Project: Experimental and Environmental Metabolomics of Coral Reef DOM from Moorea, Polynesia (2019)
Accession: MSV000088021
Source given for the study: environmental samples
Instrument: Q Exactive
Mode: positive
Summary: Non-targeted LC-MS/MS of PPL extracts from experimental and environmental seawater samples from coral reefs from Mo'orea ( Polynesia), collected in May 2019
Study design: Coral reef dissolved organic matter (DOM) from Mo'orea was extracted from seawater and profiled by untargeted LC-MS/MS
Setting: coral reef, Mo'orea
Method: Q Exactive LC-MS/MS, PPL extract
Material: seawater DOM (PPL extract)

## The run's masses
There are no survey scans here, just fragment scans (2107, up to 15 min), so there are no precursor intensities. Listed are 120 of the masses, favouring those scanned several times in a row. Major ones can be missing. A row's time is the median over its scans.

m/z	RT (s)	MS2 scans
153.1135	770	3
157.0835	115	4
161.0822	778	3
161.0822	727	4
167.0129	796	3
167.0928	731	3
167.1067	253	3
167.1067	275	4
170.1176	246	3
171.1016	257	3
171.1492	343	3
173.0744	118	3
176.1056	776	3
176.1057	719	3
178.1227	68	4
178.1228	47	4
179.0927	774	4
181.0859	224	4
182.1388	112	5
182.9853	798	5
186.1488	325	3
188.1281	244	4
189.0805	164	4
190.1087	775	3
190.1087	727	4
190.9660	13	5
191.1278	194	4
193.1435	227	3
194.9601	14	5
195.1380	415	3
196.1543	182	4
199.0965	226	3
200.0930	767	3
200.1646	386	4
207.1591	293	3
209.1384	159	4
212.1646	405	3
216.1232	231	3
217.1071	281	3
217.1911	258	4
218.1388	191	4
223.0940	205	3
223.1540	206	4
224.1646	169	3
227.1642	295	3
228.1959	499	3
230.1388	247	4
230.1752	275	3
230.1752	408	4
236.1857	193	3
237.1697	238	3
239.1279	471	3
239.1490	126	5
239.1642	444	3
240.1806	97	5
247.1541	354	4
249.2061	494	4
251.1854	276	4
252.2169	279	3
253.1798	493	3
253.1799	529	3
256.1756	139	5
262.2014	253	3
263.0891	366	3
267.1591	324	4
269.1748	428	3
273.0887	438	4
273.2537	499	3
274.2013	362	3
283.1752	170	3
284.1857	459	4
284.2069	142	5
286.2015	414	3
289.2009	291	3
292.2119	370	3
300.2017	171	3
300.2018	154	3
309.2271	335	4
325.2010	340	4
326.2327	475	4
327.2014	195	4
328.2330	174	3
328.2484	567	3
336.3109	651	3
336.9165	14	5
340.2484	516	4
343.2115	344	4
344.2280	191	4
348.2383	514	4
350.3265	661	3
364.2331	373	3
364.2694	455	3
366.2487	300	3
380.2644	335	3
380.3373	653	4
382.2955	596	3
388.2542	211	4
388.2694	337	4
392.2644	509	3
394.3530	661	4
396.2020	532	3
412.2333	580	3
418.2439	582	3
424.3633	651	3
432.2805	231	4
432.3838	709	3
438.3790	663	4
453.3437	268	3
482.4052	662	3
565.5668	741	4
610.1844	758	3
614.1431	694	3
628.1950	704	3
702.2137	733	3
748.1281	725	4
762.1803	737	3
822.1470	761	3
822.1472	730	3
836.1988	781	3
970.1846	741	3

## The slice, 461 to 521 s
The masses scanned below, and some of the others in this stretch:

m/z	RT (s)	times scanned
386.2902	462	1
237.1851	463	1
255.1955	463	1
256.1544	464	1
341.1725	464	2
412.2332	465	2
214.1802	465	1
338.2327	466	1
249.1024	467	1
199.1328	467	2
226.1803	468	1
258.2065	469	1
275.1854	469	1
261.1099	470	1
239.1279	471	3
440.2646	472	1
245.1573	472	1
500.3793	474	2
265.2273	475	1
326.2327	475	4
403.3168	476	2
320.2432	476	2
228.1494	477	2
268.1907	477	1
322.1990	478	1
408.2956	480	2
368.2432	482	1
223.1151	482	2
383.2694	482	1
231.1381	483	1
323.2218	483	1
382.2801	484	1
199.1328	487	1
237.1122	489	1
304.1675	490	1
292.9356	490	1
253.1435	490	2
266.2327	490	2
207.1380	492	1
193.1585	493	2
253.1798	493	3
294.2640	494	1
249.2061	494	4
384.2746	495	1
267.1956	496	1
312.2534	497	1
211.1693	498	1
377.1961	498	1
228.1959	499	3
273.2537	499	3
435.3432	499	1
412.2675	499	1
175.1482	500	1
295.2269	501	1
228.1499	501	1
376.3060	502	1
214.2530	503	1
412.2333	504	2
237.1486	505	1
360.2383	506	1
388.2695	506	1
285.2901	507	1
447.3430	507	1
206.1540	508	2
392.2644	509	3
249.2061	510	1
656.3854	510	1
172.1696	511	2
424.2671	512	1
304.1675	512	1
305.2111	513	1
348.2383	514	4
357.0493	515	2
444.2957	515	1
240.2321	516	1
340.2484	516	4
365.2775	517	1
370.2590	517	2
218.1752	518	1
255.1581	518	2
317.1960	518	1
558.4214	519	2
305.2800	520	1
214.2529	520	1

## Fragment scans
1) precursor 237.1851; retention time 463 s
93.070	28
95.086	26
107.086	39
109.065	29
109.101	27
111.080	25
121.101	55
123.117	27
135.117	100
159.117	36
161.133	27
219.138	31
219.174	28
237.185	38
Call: Ion formula C15H25O2+; adduct and structure open. Confidence 1.00.
Assigned peaks: 93.070 C7H9+; 95.086 C7H11+; 107.086 C8H11+; 109.065 C7H9O+; 109.101 C8H13+; 111.080 C7H11O+; 123.117 C9H15+; 135.117 C10H15+; 159.117 C12H15+; 161.133 C12H17+ (loss of C3H8O2); 219.174 C15H23O+ (loss of H2O); 237.185 C15H25O2+ (precursor)

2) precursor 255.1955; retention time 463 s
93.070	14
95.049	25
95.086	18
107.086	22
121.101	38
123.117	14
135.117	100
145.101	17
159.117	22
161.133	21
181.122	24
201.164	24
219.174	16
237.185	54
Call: Ion formula C15H27O3+; adduct and structure open. Confidence 1.00.
Assigned peaks: 93.070 C7H9+; 95.049 C6H7O+; 95.086 C7H11+; 107.086 C8H11+; 123.117 C9H15+; 135.117 C10H15+; 159.117 C12H15+; 161.133 C12H17+; 181.122 C11H17O2+ (loss of C4H10O); 201.164 C15H21+ (loss of 3 H2O); 219.174 C15H23O+ (loss of 2 H2O); 237.185 C15H25O2+ (loss of H2O)

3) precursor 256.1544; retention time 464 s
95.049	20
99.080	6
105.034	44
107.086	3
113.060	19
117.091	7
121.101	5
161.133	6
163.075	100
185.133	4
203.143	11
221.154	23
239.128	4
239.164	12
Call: Likely formula C13H18O4 ([M+NH4]+, ion C13H22NO4+). Confidence 0.97. Class: Benzene and substituted derivatives.
Assigned peaks: 95.049 C6H7O+; 99.080 C6H11O+; 105.034 C7H5O+; 113.060 C6H9O2+; 117.091 C6H13O2+; 161.133 C12H17+ (loss of CH5NO4); 163.075 C10H11O2+
Chance of each structure for C13H18O4 [M+NH4]+: 1-(2-hydroxypropoxy)propan-2-yl benzoate, CC(O)COCC(C)OC(=O)c1ccccc1 (8%); 2-(2-hydroxypropoxy)propyl benzoate, CC(O)COC(C)COC(=O)c1ccccc1 (5%); 3-(3-hydroxypropoxy)propyl benzoate, O=C(OCCCOCCCO)c1ccccc1 (4%); not listed (83%)

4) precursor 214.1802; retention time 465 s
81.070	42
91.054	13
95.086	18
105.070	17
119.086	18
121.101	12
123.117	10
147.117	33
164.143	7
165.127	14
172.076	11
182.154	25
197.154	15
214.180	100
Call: Ion formula C12H24NO2+; adduct and structure open. Confidence 1.00.
Assigned peaks: 81.070 C6H9+; 91.054 C7H7+; 95.086 C7H11+; 105.070 C8H9+; 119.086 C9H11+; 123.117 C9H15+ (loss of C3H9NO2); 147.117 C11H15+; 164.143 C11H18N+; 165.127 C11H17O+; 182.154 C11H20NO+ (loss of CH4O); 197.154 C12H21O2+ (loss of NH3); 214.180 C12H24NO2+ (precursor)

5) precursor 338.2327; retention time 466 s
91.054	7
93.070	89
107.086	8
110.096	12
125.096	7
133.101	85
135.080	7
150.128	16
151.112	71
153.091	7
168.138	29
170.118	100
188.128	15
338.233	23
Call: Ion formula C19H32NO4+; adduct and structure open. Confidence 0.99.
Assigned peaks: 91.054 C7H7+; 93.070 C7H9+; 107.086 C8H11+; 110.096 C7H12N+; 125.096 C8H13O+; 133.101 C10H13+; 135.080 C9H11O+; 150.128 C10H16N+; 151.112 C10H15O+; 153.091 C9H13O2+; 168.138 C10H18NO+; 170.118 C9H16NO2+; 188.128 C9H18NO3+; 338.233 C19H32NO4+ (precursor)

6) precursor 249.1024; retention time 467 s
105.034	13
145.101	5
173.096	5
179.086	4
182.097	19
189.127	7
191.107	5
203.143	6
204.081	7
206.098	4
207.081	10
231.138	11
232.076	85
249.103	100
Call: Likely formula C16H12N2O ([M+H]+, ion C16H13N2O+). Confidence 0.94.
Assigned peaks: 105.034 C7H5O+; 179.086 C14H11+ (loss of C2H2N2O); 182.097 C13H12N+ (loss of C3HNO); 204.081 C15H10N+ (loss of CH3NO); 207.081 C15H11O+ (loss of CH2N2); 232.076 C16H10NO+ (loss of NH3); 249.103 C16H13N2O+ (precursor)
Chance of each structure for C16H12N2O [M+H]+: 2-cyano-3,3-diphenylprop-2-enamide, N#CC(C(N)=O)=C(c1ccccc1)c1ccccc1 (35%); not listed (65%)

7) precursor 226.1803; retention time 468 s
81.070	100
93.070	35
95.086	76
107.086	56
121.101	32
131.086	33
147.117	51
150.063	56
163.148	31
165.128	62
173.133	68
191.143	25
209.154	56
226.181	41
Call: Ion formula C13H24NO2+; adduct and structure open. Confidence 1.00.
Assigned peaks: 81.070 C6H9+; 93.070 C7H9+; 95.086 C7H11+; 107.086 C8H11+; 131.086 C10H11+; 147.117 C11H15+; 163.148 C12H19+ (loss of CH5NO2); 165.128 C11H17O+ (loss of C2H7NO); 173.133 C13H17+ (loss of 2 H2O + NH3); 191.143 C13H19O+ (loss of H2O + NH3); 209.154 C13H21O2+ (loss of NH3); 226.181 C13H24NO2+ (precursor)

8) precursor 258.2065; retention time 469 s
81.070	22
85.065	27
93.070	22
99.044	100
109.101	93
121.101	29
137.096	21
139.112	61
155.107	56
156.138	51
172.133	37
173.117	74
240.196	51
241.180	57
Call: Ion formula C14H28NO3+; adduct and structure open. Confidence 0.99.
Assigned peaks: 81.070 C6H9+; 85.065 C5H9O+; 93.070 C7H9+; 99.044 C5H7O2+; 109.101 C8H13+; 137.096 C9H13O+; 139.112 C9H15O+; 155.107 C9H15O2+; 156.138 C9H18NO+; 172.133 C9H18NO2+ (loss of C5H10O); 173.117 C9H17O3+ (loss of C5H11N); 240.196 C14H26NO2+ (loss of H2O); 241.180 C14H25O3+ (loss of NH3)

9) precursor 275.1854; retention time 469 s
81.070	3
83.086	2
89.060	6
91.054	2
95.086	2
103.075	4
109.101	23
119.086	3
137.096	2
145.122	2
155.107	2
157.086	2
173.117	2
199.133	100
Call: Likely formula C14H26O5 ([M+H]+, ion C14H27O5+). Confidence 0.97. Class: Fatty Acyls.
Assigned peaks: 89.060 C4H9O2+; 103.075 C5H11O2+; 109.101 C8H13+; 199.133 C11H19O3+ (loss of C3H8O2)

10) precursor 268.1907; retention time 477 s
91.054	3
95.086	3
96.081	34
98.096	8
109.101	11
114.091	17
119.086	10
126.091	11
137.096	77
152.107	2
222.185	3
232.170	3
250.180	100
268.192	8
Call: Ion formula C15H26NO3+; adduct and structure open. Confidence 1.00.
Assigned peaks: 96.081 C6H10N+; 98.096 C6H12N+; 109.101 C8H13+; 114.091 C6H12NO+; 119.086 C9H11+; 126.091 C7H12NO+; 137.096 C9H13O+; 250.180 C15H24NO2+ (loss of H2O); 268.192 C15H26NO3+ (precursor)
Chance of each structure for C15H25NO3 [M+H]+: 2-[1-[(2-oxoazepan-1-yl)methyl]cyclohexyl]acetic acid, O=C(O)CC1(CN2CCCCCC2=O)CCCCC1 (25%); not listed (75%)

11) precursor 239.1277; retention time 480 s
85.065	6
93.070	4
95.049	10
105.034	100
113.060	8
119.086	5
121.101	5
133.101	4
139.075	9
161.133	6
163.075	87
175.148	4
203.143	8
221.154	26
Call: Likely formula C13H18O4 ([M+H]+, ion C13H19O4+). Confidence 0.96. Class: Benzene and substituted derivatives.
Assigned peaks: 85.065 C5H9O+; 93.070 C7H9+; 95.049 C6H7O+; 105.034 C7H5O+; 113.060 C6H9O2+; 119.086 C9H11+; 139.075 C8H11O2+; 161.133 C12H17+ (loss of CH2O4); 163.075 C10H11O2+ (loss of C3H8O2)

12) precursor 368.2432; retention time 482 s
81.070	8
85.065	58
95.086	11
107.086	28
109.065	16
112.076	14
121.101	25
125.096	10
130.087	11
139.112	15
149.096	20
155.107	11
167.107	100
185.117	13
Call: Ion formula C20H34NO5+; adduct and structure open. Confidence 1.00.
Assigned peaks: 81.070 C6H9+; 85.065 C5H9O+; 95.086 C7H11+; 107.086 C8H11+; 109.065 C7H9O+; 125.096 C8H13O+; 139.112 C9H15O+; 149.096 C10H13O+; 155.107 C9H15O2+; 167.107 C10H15O2+; 185.117 C10H17O3+

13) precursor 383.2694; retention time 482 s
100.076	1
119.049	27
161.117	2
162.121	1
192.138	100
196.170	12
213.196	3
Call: Ion formula C24H35N2O2+; adduct and structure open. Confidence 0.97.
Assigned peaks: 119.049 C8H7O+; 192.138 C12H18NO+; 196.170 C12H22NO+

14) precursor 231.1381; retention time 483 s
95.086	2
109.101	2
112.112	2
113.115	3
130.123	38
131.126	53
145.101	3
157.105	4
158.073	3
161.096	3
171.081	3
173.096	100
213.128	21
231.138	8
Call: Ion formula C15H19O2+; adduct and structure open. Confidence 1.00.
Assigned peaks: 173.096 C12H13O+ (loss of C3H6O); 213.128 C15H17O+ (loss of H2O); 231.138 C15H19O2+ (precursor)

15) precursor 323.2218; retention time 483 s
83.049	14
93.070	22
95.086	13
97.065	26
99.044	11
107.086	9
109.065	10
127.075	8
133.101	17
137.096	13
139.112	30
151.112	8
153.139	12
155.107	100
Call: Ion formula C19H31O4+; adduct and structure open. Confidence 0.99.
Assigned peaks: 83.049 C5H7O+; 93.070 C7H9+; 95.086 C7H11+; 97.065 C6H9O+; 99.044 C5H7O2+; 107.086 C8H11+; 109.065 C7H9O+; 127.075 C7H11O2+; 133.101 C10H13+; 137.096 C9H13O+; 139.112 C9H15O+; 151.112 C10H15O+; 155.107 C9H15O2+

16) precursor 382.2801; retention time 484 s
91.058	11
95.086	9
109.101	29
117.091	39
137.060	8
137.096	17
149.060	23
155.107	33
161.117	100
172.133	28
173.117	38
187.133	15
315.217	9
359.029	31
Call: Best ion formula, uncertain: C18H40NO7+. Confidence 0.82.
Assigned peaks: 95.086 C7H11+; 109.101 C8H13+; 117.091 C6H13O2+; 137.060 C8H9O2+; 137.096 C9H13O+; 149.060 C9H9O2+; 155.107 C9H15O2+; 161.117 C8H17O3+; 172.133 C9H18NO2+; 173.117 C9H17O3+; 187.133 C10H19O3+; 315.217 C17H31O5+

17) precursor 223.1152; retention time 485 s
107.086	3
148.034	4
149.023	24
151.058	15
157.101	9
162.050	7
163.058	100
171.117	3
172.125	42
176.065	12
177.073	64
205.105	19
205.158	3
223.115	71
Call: Ion formula C13H19OS+; adduct and structure open. Confidence 1.00. Class: Thiophenols.
Assigned peaks: 151.058 C9H11S+ (loss of C4H8O); 157.101 C12H13+; 163.058 C10H11S+ (loss of C3H8O); 172.125 C13H16+•; 176.065 C11H12S+•; 177.073 C11H13S+ (loss of C2H6O); 205.105 C13H17S+ (loss of H2O); 223.115 C13H19OS+ (precursor)

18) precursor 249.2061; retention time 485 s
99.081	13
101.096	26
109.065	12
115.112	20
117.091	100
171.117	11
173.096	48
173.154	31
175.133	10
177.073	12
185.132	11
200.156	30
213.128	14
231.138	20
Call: Likely formula C13H28O4 ([M+H]+, ion C13H29O4+). Confidence 0.93. Class: Organooxygen compounds.
Assigned peaks: 99.081 C6H11O+; 101.096 C6H13O+; 109.065 C7H9O+; 115.112 C7H15O+; 117.091 C6H13O2+; 173.154 C10H21O2+ (loss of C3H8O2); 175.133 C9H19O3+ (loss of C4H10O)

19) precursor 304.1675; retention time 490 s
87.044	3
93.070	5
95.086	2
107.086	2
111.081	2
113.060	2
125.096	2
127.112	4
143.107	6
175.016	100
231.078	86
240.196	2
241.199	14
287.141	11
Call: Likely formula C14H23O4P ([M+NH4]+, ion C14H27NO4P+). Confidence 0.95.
Assigned peaks: 93.070 C7H9+; 127.112 C8H15O+; 175.016 C6H8O4P+; 231.078 C10H16O4P+ (loss of C4H11N); 287.141 C14H24O4P+ (loss of NH3)
Chance of each structure for C14H23O4P [M+NH4]+: dibutyl phenyl phosphate, CCCCOP(=O)(OCCCC)Oc1ccccc1 (10%); (2,4-ditert-butylphenyl) dihydrogen phosphate, CC(C)(C)c1ccc(OP(=O)(O)O)c(C(C)(C)C)c1 (9%); (3,5-ditert-butylphenyl) dihydrogen phosphate, CC(C)(C)c1cc(OP(=O)(O)O)cc(C(C)(C)C)c1 (5%); not listed (76%)

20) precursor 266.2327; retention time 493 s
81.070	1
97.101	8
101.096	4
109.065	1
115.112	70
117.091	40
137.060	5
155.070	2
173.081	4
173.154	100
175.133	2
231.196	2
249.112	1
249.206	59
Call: Appears at about the same time as scan 18, and the two masses fit one molecule, C13H28O4, as [M+H]+ there and [M+NH4]+ here. Likely Tri(propylene glycol) butyl ether, CCCCOCC(C)OCC(C)OCC(C)O (C13H28O4, [M+NH4]+). Confidence 0.71. Class: Organooxygen compounds.
Assigned peaks: 97.101 C7H13+; 101.096 C6H13O+; 115.112 C7H15O+; 117.091 C6H13O2+; 173.154 C10H21O2+; 249.206 C13H29O4+ (loss of NH3)
Chance of each structure for C13H28O4 [M+NH4]+: Tri(propylene glycol) butyl ether, CCCCOCC(C)OCC(C)OCC(C)O (71%); 3-[3-(3-butoxypropoxy)propoxy]propan-1-ol, CCCCOCCCOCCCOCCCO (8%); not listed (21%)

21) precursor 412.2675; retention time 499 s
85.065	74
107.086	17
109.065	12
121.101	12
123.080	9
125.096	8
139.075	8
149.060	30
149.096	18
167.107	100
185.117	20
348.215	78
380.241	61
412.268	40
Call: Best ion formula, uncertain: C20H39NNaO6+. This ion alone may not settle the call. Confidence 0.59.
Assigned peaks: 85.065 C5H9O+; 107.086 C8H11+; 109.065 C7H9O+; 123.080 C8H11O+; 125.096 C8H13O+; 139.075 C8H11O2+; 149.060 C9H9O2+; 149.096 C10H13O+; 167.107 C10H15O2+; 185.117 C10H17O3+; 380.241 C19H35NNaO5+ (loss of CH4O); 412.268 C20H39NNaO6+ (precursor)

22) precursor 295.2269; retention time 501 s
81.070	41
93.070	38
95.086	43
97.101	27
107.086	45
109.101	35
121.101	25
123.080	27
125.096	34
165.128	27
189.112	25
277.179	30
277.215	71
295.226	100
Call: Level 3: related to the [M+H]+ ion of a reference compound, CC1=C(CCC(C)CC(=O)O)C2(C)CCCC(C)(C)C2C(=O)C1, with -C2H2 (-26.0157 Da). So [M+H]+ of C18H30O3. The formula is firmer than the structure.
Assigned peaks: 81.070 C6H9+; 93.070 C7H9+; 95.086 C7H11+; 97.101 C7H13+; 107.086 C8H11+; 109.101 C8H13+; 123.080 C8H11O+; 125.096 C8H13O+; 165.128 C11H17O+; 277.215 C18H29O2+ (loss of H2O); 295.226 C18H31O3+ (precursor)

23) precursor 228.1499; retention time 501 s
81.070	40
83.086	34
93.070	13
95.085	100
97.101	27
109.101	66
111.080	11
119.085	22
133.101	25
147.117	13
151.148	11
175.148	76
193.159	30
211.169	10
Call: Best ion formula, uncertain: C14H18N3+. Confidence 0.76.
Assigned peaks: 81.070 C6H9+; 83.086 C6H11+; 93.070 C7H9+; 95.085 C7H11+; 97.101 C7H13+; 109.101 C8H13+; 119.085 C9H11+; 133.101 C10H13+ (loss of C4H5N3); 147.117 C11H15+ (loss of C3H3N3)

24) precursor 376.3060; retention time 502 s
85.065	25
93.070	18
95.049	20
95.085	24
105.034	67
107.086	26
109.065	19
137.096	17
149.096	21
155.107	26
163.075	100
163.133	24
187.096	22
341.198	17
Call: Likely formula C20H38O5 ([M+NH4]+, ion C20H42NO5+). This scan alone may not settle the call. Confidence 0.75.
Assigned peaks: 85.065 C5H9O+; 93.070 C7H9+; 95.049 C6H7O+; 95.085 C7H11+; 105.034 C7H5O+; 107.086 C8H11+; 109.065 C7H9O+; 137.096 C9H13O+; 149.096 C10H13O+; 155.107 C9H15O2+; 163.075 C10H11O2+; 163.133 C8H19O3+; 187.096 C9H15O4+

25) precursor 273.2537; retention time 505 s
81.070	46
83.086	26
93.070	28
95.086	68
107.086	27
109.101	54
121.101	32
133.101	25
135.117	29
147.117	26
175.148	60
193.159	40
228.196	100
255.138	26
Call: Precursor loses C2H7N to 228.196. Fragments with one fitting formula: 109.101 C8H13+, 95.086 C7H11+, 83.086 C6H11+, 81.070 C6H9+. Ranked ion formulas (unconfirmed): C15H33N2O2+, score 0.33. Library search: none.

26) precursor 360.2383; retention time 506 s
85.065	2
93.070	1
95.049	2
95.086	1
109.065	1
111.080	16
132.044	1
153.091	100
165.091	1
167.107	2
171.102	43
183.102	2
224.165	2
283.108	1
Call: Likely formula C18H30O6 ([M+NH4]+, ion C18H34NO6+). Confidence 0.78.
Assigned peaks: 111.080 C7H11O+; 153.091 C9H13O2+; 171.102 C9H15O3+

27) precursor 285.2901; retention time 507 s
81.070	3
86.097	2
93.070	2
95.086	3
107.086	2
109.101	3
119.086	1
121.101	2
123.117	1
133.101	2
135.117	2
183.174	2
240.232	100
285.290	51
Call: Likely N-[3-(Dimethylamino)propyl]dodecanamide, CCCCCCCCCCCC(=O)NCCCN(C)C or a close isomer (C17H36N2O, [M+H]+). Confidence 0.76.
Assigned peaks: 240.232 C15H30NO+ (loss of C2H7N); 285.290 C17H37N2O+ (precursor)

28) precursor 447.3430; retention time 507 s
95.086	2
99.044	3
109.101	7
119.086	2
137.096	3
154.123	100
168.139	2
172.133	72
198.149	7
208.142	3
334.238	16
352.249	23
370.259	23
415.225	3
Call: Ranked ion formulas (unconfirmed): C23H47N2O6+, score 0.69. Under C23H47N2O6+: peaks explained: 370.259 C20H36NO5+, 352.249 C20H34NO4+, 334.238 C20H32NO3+, 198.149 C11H20NO2+, 172.133 C9H18NO2+, 154.123 C9H16NO+, 109.101 C8H13+. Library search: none.

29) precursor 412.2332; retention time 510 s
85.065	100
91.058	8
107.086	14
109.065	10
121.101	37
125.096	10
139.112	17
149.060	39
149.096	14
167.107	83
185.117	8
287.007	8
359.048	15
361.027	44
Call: Likely formula C21H30O7 ([M+NH4]+, ion C21H34NO7+). Confidence 0.85.
Assigned peaks: 85.065 C5H9O+; 107.086 C8H11+; 109.065 C7H9O+; 125.096 C8H13O+; 139.112 C9H15O+; 149.060 C9H9O2+; 149.096 C10H13O+; 167.107 C10H15O2+; 185.117 C10H17O3+

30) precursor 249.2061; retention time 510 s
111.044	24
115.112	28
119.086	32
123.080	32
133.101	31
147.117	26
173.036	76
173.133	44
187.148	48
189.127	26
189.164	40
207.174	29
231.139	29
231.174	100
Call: Best ion formula, uncertain: C13H29O4+. This scan alone may not settle the call.

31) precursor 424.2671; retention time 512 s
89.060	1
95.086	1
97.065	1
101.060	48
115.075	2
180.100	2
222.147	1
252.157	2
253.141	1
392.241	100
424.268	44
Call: Likely formula C21H39NO6 ([M+Na]+, ion C21H39NNaO6+). Confidence 0.95.
Assigned peaks: 101.060 C5H9O2+; 392.241 C20H35NNaO5+ (loss of CH4O); 424.268 C21H39NNaO6+ (precursor)

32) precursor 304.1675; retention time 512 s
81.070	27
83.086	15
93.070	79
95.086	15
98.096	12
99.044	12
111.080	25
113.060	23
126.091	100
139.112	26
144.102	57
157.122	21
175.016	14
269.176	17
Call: Fragments with one fitting formula: 157.122 C9H17O2+, 144.102 C7H14NO2+, 139.112 C9H15O+, 126.091 C7H12NO+, 113.060 C6H9O2+, 111.080 C7H11O+, 99.044 C5H7O2+, 98.096 C6H12N+, 95.086 C7H11+, 93.070 C7H9+, 83.086 C6H11+, 81.070 C6H9+. Ranked ion formulas (unconfirmed): C14H27NO4P+, score 0.45. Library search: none.

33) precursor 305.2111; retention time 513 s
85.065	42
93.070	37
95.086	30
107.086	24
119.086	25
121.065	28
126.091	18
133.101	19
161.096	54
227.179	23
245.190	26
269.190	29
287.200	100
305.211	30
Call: Likely formula C19H28O3 ([M+H]+, ion C19H29O3+). Confidence 0.77.
Assigned peaks: 85.065 C5H9O+; 93.070 C7H9+; 95.086 C7H11+; 107.086 C8H11+; 119.086 C9H11+; 121.065 C8H9O+; 133.101 C10H13+; 161.096 C11H13O+; 227.179 C17H23+ (loss of C2H6O3); 245.190 C17H25O+ (loss of C2H4O2); 269.190 C19H25O+ (loss of 2 H2O); 287.200 C19H27O2+ (loss of H2O); 305.211 C19H29O3+ (precursor)

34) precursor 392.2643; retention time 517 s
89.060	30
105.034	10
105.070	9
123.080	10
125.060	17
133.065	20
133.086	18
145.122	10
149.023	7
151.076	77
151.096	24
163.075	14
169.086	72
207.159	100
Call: Likely formula C19H34O7 ([M+NH4]+, ion C19H38NO7+). Confidence 0.98.
Assigned peaks: 89.060 C4H9O2+; 105.034 C7H5O+; 105.070 C8H9+; 123.080 C8H11O+; 125.060 C7H9O2+; 133.065 C9H9O+; 133.086 C6H13O3+; 145.122 C8H17O2+; 149.023 C8H5O3+; 151.076 C9H11O2+; 151.096 C6H15O4+; 163.075 C10H11O2+; 169.086 C9H13O3+; 207.159 C10H23O4+

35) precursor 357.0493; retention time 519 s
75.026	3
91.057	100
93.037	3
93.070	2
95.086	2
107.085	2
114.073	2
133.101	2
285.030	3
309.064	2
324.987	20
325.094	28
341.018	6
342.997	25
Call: Ranked ion formulas (unconfirmed): C15H18ClN2O2S2+, score 0.09. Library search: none.

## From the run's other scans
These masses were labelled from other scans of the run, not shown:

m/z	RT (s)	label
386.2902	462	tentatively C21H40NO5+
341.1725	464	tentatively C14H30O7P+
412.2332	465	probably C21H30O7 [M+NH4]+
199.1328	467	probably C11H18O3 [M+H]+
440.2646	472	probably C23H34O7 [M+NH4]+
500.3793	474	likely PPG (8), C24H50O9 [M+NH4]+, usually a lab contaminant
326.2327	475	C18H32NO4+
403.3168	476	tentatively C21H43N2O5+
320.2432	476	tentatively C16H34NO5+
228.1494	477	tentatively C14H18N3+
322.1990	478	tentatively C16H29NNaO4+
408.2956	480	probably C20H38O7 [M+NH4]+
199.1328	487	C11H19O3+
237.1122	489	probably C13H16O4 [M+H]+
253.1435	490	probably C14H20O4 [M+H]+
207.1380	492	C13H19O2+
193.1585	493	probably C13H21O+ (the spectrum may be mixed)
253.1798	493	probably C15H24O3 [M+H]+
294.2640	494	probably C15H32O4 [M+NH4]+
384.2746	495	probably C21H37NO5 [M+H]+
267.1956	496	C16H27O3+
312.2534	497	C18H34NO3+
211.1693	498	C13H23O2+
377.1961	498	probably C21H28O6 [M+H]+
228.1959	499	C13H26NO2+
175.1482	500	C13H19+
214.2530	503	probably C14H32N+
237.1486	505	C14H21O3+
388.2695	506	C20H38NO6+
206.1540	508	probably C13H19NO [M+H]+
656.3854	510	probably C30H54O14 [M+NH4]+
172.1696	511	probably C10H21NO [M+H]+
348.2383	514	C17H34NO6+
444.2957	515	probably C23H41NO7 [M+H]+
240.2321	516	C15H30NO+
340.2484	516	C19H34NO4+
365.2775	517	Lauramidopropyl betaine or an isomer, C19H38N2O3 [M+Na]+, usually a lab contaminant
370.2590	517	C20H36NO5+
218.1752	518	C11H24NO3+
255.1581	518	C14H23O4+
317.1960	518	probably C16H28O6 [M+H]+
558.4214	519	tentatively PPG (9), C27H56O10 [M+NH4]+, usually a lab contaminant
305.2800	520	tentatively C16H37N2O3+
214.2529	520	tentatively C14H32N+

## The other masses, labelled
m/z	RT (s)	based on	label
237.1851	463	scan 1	C15H25O2+
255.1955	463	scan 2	C15H27O3+
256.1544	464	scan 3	probably C13H18O4 [M+NH4]+
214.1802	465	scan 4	C12H24NO2+
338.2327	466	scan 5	C19H32NO4+
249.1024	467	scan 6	probably C16H12N2O [M+H]+
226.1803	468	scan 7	C13H24NO2+
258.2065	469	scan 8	C14H28NO3+
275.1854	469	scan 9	probably C14H26O5 [M+H]+
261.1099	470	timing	probably [M+Na]+ of the molecule that gives 239.1279 (C13H18O4)
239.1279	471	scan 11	probably C13H18O4 [M+H]+
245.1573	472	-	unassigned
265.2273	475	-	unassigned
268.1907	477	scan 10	C15H26NO3+
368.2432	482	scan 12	C20H34NO5+
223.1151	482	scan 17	C13H19OS+
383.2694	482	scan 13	C24H35N2O2+
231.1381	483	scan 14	C15H19O2+
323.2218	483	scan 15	C19H31O4+
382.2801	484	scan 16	tentatively C18H40NO7+
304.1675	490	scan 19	probably C14H23O4P [M+NH4]+
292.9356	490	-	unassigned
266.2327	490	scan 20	likely Tri(propylene glycol) butyl ether, C13H28O4 [M+NH4]+, usually a lab contaminant
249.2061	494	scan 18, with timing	probably [M+H]+ of the molecule that gives 266.2327 (likely Tri(propylene glycol) butyl ether), usually a lab contaminant
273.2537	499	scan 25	unassigned
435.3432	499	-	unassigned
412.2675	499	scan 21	tentatively C20H39NNaO6+
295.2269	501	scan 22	probably C18H30O3 [M+H]+
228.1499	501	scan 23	tentatively C14H18N3+
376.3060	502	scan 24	probably C20H38O5 [M+NH4]+
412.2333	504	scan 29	probably C21H30O7 [M+NH4]+
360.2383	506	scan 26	probably C18H30O6 [M+NH4]+
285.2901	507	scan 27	likely N-[3-(Dimethylamino)propyl]dodecanamide or an isomer, C17H36N2O [M+H]+, usually a lab contaminant
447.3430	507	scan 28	unassigned
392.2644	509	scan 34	probably C19H34O7 [M+NH4]+
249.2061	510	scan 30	tentatively C13H29O4+
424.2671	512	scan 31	probably C21H39NO6 [M+Na]+
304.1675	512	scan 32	unassigned
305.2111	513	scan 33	probably C19H28O3 [M+H]+
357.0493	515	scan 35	unassigned

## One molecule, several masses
- At 471 s, 2 masses probably come from one molecule, C13H18O4: 239.1279 [M+H]+ and 261.1099 [M+Na]+.
- At 490 s, 2 masses probably come from one molecule, likely Tri(propylene glycol) butyl ether (C13H28O4), usually a lab contaminant: 266.2327 [M+NH4]+ and 249.2061 [M+H]+.